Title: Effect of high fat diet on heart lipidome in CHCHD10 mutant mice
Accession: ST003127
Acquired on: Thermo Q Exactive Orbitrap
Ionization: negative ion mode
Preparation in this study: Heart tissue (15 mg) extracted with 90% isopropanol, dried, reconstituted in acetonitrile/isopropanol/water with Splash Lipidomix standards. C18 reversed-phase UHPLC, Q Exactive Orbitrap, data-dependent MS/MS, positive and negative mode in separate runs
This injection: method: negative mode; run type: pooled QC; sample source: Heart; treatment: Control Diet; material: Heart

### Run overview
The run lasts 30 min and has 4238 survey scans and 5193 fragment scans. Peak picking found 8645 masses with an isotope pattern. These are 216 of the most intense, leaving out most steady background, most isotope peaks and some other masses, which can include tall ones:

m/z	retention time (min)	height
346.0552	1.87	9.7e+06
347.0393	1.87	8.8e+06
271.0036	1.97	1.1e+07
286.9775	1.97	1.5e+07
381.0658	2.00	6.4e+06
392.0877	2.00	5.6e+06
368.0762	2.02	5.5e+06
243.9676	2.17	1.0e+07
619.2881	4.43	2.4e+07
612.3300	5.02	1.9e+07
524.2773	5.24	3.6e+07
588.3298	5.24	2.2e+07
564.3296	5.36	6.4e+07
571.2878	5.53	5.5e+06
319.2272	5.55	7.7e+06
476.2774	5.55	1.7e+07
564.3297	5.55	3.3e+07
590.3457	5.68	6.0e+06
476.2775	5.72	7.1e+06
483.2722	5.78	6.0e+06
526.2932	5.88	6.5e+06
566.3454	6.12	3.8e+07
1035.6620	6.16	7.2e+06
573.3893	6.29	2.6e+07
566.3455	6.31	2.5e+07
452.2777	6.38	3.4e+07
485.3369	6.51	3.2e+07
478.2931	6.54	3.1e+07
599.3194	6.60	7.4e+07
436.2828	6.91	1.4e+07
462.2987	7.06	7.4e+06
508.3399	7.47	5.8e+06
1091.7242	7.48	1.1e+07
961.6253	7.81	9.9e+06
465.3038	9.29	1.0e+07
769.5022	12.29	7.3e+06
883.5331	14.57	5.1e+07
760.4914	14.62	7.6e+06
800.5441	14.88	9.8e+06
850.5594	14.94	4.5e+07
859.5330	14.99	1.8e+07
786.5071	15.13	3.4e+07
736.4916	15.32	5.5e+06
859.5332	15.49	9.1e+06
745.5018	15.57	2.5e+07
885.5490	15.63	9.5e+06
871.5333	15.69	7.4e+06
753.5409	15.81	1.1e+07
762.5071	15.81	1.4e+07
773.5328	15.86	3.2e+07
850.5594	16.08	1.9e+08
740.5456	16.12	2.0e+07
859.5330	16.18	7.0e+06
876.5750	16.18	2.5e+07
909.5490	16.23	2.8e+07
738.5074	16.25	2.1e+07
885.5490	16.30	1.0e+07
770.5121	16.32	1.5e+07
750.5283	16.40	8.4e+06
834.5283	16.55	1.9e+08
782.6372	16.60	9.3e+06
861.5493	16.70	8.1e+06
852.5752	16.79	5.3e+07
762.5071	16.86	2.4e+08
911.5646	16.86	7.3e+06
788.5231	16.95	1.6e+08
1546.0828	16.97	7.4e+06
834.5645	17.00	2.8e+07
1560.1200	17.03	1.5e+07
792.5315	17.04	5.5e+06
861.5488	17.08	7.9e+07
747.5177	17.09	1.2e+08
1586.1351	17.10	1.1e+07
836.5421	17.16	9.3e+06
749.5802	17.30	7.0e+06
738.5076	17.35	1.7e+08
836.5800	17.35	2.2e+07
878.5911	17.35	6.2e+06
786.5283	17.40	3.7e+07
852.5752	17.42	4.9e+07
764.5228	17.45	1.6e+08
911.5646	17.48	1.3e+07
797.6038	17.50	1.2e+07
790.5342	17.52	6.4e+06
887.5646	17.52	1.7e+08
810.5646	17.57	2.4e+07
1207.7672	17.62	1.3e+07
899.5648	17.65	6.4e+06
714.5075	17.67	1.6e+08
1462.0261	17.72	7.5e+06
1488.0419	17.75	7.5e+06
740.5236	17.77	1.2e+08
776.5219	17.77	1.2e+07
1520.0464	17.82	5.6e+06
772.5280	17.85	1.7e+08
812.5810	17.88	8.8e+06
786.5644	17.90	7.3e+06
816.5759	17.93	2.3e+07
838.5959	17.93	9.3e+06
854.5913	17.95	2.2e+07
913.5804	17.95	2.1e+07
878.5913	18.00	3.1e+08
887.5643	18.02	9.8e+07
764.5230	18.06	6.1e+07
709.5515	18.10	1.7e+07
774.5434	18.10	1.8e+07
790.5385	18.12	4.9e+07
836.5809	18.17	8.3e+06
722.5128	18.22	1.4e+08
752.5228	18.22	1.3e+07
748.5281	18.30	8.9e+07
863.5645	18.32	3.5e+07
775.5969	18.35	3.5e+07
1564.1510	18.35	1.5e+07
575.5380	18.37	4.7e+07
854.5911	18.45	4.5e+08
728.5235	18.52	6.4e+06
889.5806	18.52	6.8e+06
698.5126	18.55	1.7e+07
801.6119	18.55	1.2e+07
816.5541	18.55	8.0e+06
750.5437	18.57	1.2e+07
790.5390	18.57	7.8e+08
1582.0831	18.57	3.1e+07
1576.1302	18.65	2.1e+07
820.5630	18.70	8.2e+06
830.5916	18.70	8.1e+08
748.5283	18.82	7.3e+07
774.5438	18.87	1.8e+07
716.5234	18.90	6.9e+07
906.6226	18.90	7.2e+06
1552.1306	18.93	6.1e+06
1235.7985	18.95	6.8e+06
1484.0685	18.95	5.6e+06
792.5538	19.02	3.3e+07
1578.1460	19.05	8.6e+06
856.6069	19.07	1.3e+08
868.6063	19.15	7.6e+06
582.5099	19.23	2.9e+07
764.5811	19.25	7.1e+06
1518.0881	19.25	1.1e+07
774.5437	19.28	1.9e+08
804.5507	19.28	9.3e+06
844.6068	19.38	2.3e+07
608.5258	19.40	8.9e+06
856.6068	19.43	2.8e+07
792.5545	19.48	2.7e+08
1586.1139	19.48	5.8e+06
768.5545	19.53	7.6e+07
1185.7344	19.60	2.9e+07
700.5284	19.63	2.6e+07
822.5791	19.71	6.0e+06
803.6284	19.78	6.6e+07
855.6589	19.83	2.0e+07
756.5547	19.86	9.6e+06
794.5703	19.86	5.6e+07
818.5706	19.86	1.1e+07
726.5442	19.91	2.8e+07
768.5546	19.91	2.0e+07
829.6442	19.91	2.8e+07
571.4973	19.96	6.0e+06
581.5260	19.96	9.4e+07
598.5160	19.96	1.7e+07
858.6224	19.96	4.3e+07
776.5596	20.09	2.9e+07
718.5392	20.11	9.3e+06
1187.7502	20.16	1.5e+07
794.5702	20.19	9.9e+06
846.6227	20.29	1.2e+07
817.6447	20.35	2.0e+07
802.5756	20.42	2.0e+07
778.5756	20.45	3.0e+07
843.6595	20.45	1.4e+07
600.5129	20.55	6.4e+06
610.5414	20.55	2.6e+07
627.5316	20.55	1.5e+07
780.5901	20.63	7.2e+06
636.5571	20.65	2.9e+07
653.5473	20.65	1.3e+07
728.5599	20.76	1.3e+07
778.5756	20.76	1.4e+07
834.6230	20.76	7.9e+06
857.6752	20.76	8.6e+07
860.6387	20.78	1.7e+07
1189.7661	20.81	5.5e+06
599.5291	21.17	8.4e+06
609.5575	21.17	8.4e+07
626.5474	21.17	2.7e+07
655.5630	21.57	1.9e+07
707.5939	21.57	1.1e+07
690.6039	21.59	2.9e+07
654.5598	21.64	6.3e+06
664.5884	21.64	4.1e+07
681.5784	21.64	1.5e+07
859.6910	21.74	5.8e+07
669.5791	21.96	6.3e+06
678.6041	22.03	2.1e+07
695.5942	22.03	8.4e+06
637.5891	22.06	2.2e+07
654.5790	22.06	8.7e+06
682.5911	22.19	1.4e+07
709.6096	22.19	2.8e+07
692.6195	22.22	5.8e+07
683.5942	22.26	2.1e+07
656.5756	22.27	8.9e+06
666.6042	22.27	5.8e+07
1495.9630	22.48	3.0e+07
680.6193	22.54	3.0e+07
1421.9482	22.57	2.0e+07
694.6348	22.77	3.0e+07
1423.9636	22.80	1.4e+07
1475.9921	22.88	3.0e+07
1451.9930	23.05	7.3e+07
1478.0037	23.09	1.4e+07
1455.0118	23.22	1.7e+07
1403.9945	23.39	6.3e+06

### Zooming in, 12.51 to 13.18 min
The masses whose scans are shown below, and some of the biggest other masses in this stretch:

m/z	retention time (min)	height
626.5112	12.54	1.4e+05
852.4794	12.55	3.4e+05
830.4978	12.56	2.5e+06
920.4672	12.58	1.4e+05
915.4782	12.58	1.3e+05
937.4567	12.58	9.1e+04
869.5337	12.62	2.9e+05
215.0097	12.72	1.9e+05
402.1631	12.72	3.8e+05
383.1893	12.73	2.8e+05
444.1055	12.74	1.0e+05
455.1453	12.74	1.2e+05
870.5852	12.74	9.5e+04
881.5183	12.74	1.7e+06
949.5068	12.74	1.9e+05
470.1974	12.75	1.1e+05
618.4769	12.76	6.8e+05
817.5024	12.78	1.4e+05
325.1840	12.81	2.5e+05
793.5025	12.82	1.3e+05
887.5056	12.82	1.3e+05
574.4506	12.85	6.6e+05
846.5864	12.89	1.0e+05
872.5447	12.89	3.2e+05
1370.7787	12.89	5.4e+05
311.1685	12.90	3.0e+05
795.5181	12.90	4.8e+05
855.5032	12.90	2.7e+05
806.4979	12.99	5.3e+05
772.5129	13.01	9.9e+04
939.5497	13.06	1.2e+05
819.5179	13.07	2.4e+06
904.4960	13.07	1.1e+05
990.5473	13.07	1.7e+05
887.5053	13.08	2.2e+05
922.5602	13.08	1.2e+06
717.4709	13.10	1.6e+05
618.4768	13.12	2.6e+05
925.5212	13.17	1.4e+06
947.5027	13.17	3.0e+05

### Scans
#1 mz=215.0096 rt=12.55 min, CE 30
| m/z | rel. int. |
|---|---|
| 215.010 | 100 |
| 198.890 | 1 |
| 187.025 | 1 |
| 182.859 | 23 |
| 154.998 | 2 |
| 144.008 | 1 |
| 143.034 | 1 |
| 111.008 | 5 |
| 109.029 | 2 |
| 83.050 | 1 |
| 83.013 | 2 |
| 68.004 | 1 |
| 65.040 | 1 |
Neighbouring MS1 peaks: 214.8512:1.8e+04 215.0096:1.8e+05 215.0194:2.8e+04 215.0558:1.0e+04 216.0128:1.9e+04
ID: Tentative composition C10H3N2O4-.

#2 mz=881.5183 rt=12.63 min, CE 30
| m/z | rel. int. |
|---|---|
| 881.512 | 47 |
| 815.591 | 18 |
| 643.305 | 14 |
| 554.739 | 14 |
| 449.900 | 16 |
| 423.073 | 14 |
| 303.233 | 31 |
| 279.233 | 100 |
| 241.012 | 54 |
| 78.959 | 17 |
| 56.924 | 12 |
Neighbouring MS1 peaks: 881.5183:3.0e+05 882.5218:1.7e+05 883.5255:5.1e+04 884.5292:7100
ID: [M-H]- of PI 18:2_20:4, C47H79O13P (rule-based lipid annotation).
Assigned peaks:
78.959: O3P-
241.012: C6H10O8P-
279.233: C18H31O2-
303.233: C20H31O2-
423.073: C22H15O9-
881.512: C47H78O13P- (precursor)

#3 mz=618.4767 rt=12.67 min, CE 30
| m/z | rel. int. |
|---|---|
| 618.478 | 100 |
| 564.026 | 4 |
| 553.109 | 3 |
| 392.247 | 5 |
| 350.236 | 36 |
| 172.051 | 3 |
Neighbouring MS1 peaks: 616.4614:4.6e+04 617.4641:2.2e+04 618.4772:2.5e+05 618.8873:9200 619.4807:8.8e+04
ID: Tentative composition C34H68NO6S-. Class: Fatty Acyls.
Chance of each structure for C34H69NO6S [M-H]-:
40% Sulfobacin A, CC(C)CCCCCCCCCCCC(O)CC(=O)NC(CS(=O)(=O)O)C(O)CCCCCCCCCCCC(C)C
13% CCCCCCCCCCCCCCCC(O)C(=O)NC(CS(=O)(=O)O)C(O)CCCCCCCCCCCCCC
4% CCCCCCCCCCCCCCCCC(O)C(CS(=O)(=O)O)NC(=O)C(O)CCCCCCCCCCCCC
3% CCCCCCCCCCCCCCCCCCCC(O)C(CS(=O)(=O)O)NC(=O)C(O)CCCCCCCCCC
3% CCCCCCCCCCCCCCCCCCC(O)C(CS(=O)(=O)O)NC(=O)C(O)CCCCCCCCCCC
37% not listed
Assigned peaks:
350.236: C17H36NO4S-
392.247: C19H38NO5S-
618.478: C34H68NO6S- (precursor)

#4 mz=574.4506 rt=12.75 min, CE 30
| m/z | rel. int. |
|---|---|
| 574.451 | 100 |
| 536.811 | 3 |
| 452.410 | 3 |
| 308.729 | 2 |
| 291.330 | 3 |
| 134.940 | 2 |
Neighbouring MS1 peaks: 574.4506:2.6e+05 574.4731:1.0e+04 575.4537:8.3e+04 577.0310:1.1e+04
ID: Tentative composition C32H64NO5S-. This scan alone may not settle the call.

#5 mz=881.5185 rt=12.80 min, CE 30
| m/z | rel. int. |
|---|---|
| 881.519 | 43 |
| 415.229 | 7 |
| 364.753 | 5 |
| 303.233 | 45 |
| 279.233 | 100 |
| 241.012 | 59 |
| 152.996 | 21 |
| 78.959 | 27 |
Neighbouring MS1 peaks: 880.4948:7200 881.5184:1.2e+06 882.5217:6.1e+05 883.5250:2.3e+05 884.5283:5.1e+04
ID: phosphatidylinositol; PI 18:2_20:4; C47H79O13P; [M-H]-.
Assigned peaks:
78.959: O3P-
152.996: C3H6O5P-
241.012: C6H10O8P-
279.233: C18H31O2-
303.233: C20H31O2-
881.519: C47H78O13P- (precursor)

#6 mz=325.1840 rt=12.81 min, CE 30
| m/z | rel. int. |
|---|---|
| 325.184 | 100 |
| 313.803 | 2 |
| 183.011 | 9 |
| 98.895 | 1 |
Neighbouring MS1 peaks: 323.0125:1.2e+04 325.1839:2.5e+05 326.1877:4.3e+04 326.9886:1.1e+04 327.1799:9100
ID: Likely formula C18H30O3S ([M-H]-, ion C18H29O3S-). Class: Benzene and substituted derivatives.
Assigned peaks:
183.011: C8H7O3S-
325.184: C18H29O3S- (precursor)

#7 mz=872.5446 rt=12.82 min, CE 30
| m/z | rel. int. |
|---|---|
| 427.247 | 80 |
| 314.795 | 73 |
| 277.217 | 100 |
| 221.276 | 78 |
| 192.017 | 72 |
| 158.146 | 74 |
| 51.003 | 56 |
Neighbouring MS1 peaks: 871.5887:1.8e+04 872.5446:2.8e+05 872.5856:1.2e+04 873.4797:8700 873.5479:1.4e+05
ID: Probably PC 40:9, C48H78NO8P, as [M+HCOO]-. Much of the strong signal is not assigned to this ion.

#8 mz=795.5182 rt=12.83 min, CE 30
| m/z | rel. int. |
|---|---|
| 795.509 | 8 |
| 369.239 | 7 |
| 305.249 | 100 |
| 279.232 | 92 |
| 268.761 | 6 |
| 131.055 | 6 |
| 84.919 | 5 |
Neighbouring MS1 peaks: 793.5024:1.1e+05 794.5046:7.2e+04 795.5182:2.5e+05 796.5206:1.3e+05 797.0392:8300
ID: Tentative composition C44H76O10P-.
Assigned peaks:
279.232: C18H31O2-
305.249: C20H33O2-
795.509: C44H76O10P- (precursor)

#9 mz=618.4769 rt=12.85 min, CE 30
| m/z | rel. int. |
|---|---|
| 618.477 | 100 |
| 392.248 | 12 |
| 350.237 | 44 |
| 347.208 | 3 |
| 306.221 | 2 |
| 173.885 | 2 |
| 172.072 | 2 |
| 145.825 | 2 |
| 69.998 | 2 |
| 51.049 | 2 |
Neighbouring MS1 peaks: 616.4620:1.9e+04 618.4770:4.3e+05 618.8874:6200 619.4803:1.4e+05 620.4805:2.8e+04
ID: Likely formula C34H69NO6S ([M-H]-, ion C34H68NO6S-). Class: Fatty Acyls.
Chance of each structure for C34H69NO6S [M-H]-:
42% Sulfobacin A, CC(C)CCCCCCCCCCCC(O)CC(=O)NC(CS(=O)(=O)O)C(O)CCCCCCCCCCCC(C)C
11% CCCCCCCCCCCCCCCC(O)C(=O)NC(CS(=O)(=O)O)C(O)CCCCCCCCCCCCCC
47% not listed
Assigned peaks:
350.237: C17H36NO4S-
392.248: C19H38NO5S-
618.477: C34H68NO6S- (precursor)

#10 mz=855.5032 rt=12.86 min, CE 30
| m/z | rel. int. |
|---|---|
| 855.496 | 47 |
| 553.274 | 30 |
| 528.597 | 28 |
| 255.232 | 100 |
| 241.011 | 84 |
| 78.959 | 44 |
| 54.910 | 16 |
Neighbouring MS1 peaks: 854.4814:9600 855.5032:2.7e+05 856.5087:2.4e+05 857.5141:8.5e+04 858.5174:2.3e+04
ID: Probably PI 36:5, C45H77O13P, as [M-H]-.
Assigned peaks:
78.959: O3P-
241.011: C6H10O8P-
255.232: C16H31O2-
855.496: C45H76O13P- (precursor)

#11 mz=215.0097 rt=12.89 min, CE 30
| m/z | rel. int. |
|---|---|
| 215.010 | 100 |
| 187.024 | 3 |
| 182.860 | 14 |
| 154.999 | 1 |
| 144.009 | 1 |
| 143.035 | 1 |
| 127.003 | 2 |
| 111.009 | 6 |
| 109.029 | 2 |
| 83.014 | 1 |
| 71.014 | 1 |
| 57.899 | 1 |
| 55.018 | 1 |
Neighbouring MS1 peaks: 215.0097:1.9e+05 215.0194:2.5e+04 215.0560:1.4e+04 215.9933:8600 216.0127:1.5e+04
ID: Tentative composition C10H3N2O4-.

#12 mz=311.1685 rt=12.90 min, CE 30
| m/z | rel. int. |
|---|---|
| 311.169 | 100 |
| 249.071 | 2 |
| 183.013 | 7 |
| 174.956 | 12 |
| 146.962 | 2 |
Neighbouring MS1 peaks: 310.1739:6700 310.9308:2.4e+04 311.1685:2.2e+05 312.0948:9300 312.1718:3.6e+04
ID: Tentative composition C17H27O3S-.

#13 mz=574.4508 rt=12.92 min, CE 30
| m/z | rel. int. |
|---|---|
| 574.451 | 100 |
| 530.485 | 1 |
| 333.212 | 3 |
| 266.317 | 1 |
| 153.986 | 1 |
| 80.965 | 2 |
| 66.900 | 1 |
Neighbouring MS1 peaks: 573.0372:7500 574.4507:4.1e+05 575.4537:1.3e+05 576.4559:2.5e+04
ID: Ion formula C32H64NO5S-; adduct and structure open.

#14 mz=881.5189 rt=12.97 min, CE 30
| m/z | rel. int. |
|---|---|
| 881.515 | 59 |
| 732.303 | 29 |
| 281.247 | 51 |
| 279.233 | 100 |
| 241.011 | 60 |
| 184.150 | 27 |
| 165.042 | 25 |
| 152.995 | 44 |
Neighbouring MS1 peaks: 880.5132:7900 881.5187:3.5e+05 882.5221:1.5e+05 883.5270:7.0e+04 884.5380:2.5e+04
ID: Likely formula C47H79O13P ([M-H]-, ion C47H78O13P-).

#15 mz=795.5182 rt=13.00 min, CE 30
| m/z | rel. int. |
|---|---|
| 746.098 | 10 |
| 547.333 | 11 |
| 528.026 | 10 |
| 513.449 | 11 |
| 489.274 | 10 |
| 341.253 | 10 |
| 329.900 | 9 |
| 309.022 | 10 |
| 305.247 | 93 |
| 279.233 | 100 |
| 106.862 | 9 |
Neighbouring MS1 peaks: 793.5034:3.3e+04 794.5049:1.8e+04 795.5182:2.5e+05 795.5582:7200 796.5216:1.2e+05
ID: Tentative composition C44H76O10P-.

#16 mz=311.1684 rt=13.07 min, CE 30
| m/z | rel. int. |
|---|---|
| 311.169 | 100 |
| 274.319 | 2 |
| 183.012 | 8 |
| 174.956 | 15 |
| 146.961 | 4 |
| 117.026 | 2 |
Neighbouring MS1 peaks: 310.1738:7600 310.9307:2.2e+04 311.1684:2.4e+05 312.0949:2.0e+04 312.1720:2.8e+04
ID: Tentative composition C17H27O3S-.

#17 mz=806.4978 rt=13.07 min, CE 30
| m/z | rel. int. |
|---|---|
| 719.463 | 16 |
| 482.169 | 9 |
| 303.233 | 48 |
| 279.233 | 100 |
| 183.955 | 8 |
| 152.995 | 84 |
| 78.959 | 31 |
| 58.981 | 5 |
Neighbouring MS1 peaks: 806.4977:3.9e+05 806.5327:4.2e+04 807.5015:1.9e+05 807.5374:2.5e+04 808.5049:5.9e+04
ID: PS 18:2_20:4, C44H74NO10P, [M-H]-; phosphatidylserine by its class-specific fragments.
Assigned peaks:
78.959: O3P-
152.995: C3H6O5P-
279.233: C18H31O2-
303.233: C20H31O2-
719.463: C41H68O8P- loss of C3H5NO2

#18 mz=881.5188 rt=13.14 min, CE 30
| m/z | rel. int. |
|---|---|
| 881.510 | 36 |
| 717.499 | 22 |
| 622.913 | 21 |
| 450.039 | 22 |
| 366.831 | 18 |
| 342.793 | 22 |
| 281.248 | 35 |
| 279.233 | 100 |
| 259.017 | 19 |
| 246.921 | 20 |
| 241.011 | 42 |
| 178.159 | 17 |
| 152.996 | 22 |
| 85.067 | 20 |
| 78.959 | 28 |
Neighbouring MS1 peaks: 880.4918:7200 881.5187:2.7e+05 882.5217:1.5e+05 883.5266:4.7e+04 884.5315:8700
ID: Likely formula C47H79O13P ([M-H]-, ion C47H78O13P-). Class: Glycerophospholipids.
Assigned peaks:
78.959: O3P-
152.996: C3H6O5P-
241.011: C6H10O8P-
259.017: C13H8O4P-
279.233: C18H31O2-
281.248: C18H33O2-
717.499: C46H70O4P-
881.510: C47H78O13P- (precursor)

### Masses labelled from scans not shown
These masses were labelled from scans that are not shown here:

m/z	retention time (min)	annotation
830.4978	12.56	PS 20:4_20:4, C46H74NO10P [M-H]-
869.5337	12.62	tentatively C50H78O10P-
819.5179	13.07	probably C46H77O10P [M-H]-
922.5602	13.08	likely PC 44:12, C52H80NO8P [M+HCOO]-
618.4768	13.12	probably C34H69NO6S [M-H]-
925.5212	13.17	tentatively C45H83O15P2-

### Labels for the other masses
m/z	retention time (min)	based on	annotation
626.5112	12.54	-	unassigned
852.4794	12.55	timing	probably [M+Na-2H]- of the molecule that gives 830.4978 (PS 20:4_20:4)
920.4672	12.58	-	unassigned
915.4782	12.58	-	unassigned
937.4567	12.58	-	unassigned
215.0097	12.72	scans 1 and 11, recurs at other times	tentatively C10H3N2O4- (perhaps background, or a peak's tail)
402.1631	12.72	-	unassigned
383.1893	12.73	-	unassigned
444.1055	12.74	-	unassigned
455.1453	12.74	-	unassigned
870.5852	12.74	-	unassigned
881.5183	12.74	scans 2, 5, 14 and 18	PI 18:2_20:4, C47H79O13P [M-H]-
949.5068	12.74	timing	probably [M-H+HCOONa]- of the molecule that gives 881.5183 (PI 18:2_20:4)
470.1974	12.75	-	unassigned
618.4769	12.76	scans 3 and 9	probably C34H69NO6S [M-H]-
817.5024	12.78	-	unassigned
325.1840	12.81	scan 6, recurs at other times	probably C18H30O3S [M-H]- (perhaps background, or a peak's tail)
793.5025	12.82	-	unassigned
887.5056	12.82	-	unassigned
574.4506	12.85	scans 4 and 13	tentatively C32H64NO5S-
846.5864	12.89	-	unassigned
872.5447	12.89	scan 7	likely PC 40:9, C48H78NO8P [M+HCOO]- (the spectrum may be mixed)
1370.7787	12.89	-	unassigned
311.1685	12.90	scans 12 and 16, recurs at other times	tentatively C17H27O3S- (perhaps background, or a peak's tail)
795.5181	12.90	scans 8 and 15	tentatively C44H76O10P-
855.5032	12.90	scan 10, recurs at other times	likely PI 36:5, C45H77O13P [M-H]- (perhaps background, or a peak's tail)
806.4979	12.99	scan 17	PS 18:2_20:4, C44H74NO10P [M-H]-
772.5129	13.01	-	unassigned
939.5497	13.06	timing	probably [M+NO3]- of the molecule that gives 922.5602 (likely PC 44:12)
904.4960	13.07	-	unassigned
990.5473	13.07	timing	probably [M+HCOO+HCOONa]- of the molecule that gives 922.5602 (likely PC 44:12)
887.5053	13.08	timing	probably [M-H+HCOONa]- of the molecule that gives 819.5179 (C46H77O10P)
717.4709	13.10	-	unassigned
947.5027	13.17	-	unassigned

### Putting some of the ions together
- At 12.56 min, 2 masses probably come from one molecule, PS 20:4_20:4 (C46H74NO10P): 830.4978 [M-H]- and 852.4794 [M+Na-2H]-.
- At 12.74 min, 2 masses probably come from one molecule, PI 18:2_20:4 (C47H79O13P): 881.5183 [M-H]- and 949.5068 [M-H+HCOONa]-.
- At 13.07 min, 2 masses probably come from one molecule, C46H77O10P: 819.5179 [M-H]- and 887.5053 [M-H+HCOONa]-.
- At 13.08 min, 3 masses probably come from one molecule, likely PC 44:12 (C52H80NO8P): 922.5602 [M+HCOO]-, 939.5497 [M+NO3]- and 990.5473 [M+HCOO+HCOONa]-.